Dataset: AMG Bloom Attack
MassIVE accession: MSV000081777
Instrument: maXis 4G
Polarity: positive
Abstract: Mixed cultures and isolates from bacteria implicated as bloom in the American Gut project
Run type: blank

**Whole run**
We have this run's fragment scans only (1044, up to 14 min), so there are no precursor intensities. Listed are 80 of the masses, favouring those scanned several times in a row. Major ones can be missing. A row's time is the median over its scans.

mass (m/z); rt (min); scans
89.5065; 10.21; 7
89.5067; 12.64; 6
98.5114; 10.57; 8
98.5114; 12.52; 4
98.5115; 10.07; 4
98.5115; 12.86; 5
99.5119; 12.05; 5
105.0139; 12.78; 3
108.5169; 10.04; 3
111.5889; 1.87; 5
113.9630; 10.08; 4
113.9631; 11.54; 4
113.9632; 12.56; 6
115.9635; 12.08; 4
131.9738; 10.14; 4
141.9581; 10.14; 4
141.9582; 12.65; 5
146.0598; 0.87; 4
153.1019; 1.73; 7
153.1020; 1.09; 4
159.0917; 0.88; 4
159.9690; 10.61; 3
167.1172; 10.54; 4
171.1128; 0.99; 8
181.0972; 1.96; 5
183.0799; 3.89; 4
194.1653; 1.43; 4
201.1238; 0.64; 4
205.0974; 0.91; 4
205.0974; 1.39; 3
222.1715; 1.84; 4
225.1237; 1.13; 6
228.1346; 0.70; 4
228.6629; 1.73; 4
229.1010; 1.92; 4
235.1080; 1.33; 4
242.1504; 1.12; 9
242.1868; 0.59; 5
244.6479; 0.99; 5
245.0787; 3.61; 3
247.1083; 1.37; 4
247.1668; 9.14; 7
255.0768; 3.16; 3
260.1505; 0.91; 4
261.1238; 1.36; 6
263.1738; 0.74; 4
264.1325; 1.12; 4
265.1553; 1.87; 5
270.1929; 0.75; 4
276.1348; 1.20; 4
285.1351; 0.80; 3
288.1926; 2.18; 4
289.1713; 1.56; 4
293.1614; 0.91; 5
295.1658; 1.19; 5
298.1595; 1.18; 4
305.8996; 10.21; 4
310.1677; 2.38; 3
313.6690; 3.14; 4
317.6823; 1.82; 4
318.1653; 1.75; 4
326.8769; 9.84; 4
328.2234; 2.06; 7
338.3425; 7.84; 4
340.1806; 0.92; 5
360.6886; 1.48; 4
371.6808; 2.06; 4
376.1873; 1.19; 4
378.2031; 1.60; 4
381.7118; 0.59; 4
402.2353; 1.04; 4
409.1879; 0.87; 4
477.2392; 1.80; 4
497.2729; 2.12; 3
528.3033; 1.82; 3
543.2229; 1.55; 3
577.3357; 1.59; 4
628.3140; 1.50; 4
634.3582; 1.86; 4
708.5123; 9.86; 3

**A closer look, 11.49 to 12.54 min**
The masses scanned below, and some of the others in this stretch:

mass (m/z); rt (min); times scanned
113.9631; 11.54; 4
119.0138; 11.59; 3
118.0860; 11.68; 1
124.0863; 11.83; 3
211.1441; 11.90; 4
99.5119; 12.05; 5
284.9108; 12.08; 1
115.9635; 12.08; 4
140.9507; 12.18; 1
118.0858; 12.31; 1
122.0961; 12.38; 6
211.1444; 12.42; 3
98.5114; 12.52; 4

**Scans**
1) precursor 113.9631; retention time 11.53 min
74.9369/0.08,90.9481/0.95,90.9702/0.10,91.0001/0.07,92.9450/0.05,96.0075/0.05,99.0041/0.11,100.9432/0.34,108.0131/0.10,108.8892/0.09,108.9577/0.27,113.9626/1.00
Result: Likely inorganic or metal-containing ion. Estimated probability 0.80.

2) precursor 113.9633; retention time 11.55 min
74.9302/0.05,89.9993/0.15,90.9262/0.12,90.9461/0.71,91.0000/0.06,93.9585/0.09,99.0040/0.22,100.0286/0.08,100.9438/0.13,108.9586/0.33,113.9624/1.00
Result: Likely iron adduct ion: FeC2H4NO+. Estimated probability 0.96.

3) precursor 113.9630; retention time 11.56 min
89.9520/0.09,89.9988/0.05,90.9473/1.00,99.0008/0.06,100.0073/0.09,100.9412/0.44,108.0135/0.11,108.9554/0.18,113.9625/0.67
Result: Likely iron adduct ion: FeC2H4NO+. A better scan would help confirm this. Estimated probability 0.94.

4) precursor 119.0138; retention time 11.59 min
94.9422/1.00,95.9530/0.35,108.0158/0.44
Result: Likely inorganic or metal-containing ion. A better scan would help confirm this. Estimated probability 0.78.

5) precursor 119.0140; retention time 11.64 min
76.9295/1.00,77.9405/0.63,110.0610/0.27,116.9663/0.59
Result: Likely inorganic or metal-containing ion. A better scan would help confirm this. Estimated probability 0.78.

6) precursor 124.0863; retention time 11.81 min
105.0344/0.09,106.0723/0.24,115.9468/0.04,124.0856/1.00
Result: Ion formula C6H10N3+; adduct and structure open. A better scan would help confirm this.

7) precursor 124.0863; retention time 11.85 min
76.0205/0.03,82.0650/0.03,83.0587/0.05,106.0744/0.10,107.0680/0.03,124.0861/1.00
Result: Tentative composition C6H10N3+.

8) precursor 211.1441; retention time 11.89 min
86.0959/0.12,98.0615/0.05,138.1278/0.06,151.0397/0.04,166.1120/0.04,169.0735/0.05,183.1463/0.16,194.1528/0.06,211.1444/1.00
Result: Ion C11H19N2O2+, likely [M+H]+ of C11H18N2O2; structure open.

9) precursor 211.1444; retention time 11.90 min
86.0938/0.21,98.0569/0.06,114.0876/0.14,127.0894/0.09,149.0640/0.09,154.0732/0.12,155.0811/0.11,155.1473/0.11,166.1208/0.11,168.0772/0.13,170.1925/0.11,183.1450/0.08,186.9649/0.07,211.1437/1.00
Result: Tentative composition C11H19N2O2+.

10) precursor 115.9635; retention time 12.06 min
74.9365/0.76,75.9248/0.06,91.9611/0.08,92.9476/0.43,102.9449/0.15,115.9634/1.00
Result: Likely inorganic or metal-containing ion. A better scan would help confirm this. Estimated probability 0.78.

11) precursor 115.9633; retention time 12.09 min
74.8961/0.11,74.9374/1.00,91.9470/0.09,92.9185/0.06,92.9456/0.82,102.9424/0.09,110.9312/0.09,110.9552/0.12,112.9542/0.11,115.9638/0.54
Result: Likely inorganic or metal-containing ion. Estimated probability 0.80.

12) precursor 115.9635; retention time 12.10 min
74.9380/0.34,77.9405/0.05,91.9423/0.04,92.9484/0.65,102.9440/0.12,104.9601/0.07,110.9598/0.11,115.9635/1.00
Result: Likely inorganic or metal-containing ion. Estimated probability 0.80.

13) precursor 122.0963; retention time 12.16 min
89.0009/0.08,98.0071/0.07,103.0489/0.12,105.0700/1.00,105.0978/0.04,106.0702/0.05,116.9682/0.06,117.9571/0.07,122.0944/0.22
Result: Ion formula C8H12N+; adduct and structure open. Estimated probability 0.98. Likely class: Benzene and substituted derivatives. A better scan would help confirm this.
Annotated peaks: 105.0700 C8H9+; 122.0944 C8H12N+ (precursor)

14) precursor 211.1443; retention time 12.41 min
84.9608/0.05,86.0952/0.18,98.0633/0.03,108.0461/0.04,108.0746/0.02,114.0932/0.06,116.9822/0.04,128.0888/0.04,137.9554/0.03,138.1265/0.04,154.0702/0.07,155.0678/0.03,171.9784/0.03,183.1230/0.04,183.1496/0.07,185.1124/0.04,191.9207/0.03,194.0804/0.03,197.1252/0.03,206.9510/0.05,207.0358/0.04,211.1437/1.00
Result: Tentatively Cyclo(proline-leucine), CC(C)CC1NC(=O)C2CCCN2C1=O or a related isomer (C11H18N2O2, [M+H]+).

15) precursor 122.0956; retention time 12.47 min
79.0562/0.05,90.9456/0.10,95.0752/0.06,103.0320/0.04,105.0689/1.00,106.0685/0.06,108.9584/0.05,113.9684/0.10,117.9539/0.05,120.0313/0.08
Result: Ion formula C8H12N+; adduct and structure open. A better scan would help confirm this. Estimated probability 0.98.
Annotated peaks: 105.0689 C8H9+

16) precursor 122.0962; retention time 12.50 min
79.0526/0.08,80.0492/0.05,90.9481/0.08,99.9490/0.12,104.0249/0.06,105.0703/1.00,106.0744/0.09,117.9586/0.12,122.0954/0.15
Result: Ion formula C8H12N+; adduct and structure open. Estimated probability 0.96. Likely class: Benzene and substituted derivatives. A better scan would help confirm this.
Annotated peaks: 79.0526 C6H7+; 80.0492 C5H6N+; 105.0703 C8H9+; 122.0954 C8H12N+ (precursor)

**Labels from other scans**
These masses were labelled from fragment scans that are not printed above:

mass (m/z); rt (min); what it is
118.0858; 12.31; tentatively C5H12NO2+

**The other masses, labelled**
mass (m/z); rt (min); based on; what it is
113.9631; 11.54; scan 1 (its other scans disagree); probably an inorganic or metal-containing ion
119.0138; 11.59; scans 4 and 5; probably an inorganic or metal-containing ion
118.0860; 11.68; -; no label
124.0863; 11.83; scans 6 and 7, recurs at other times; probably C6H10N3+ (perhaps background, or a peak's tail)
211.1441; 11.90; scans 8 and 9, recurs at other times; probably C11H18N2O2 [M+H]+ (perhaps background, or a peak's tail)
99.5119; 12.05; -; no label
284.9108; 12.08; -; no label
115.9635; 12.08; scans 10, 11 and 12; probably an inorganic or metal-containing ion
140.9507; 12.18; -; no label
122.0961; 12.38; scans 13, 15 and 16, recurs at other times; probably C8H12N+ (perhaps background, or a peak's tail)
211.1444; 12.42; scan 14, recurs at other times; tentatively Cyclo(proline-leucine) or an isomer, C11H18N2O2 [M+H]+ (perhaps background, or a peak's tail)
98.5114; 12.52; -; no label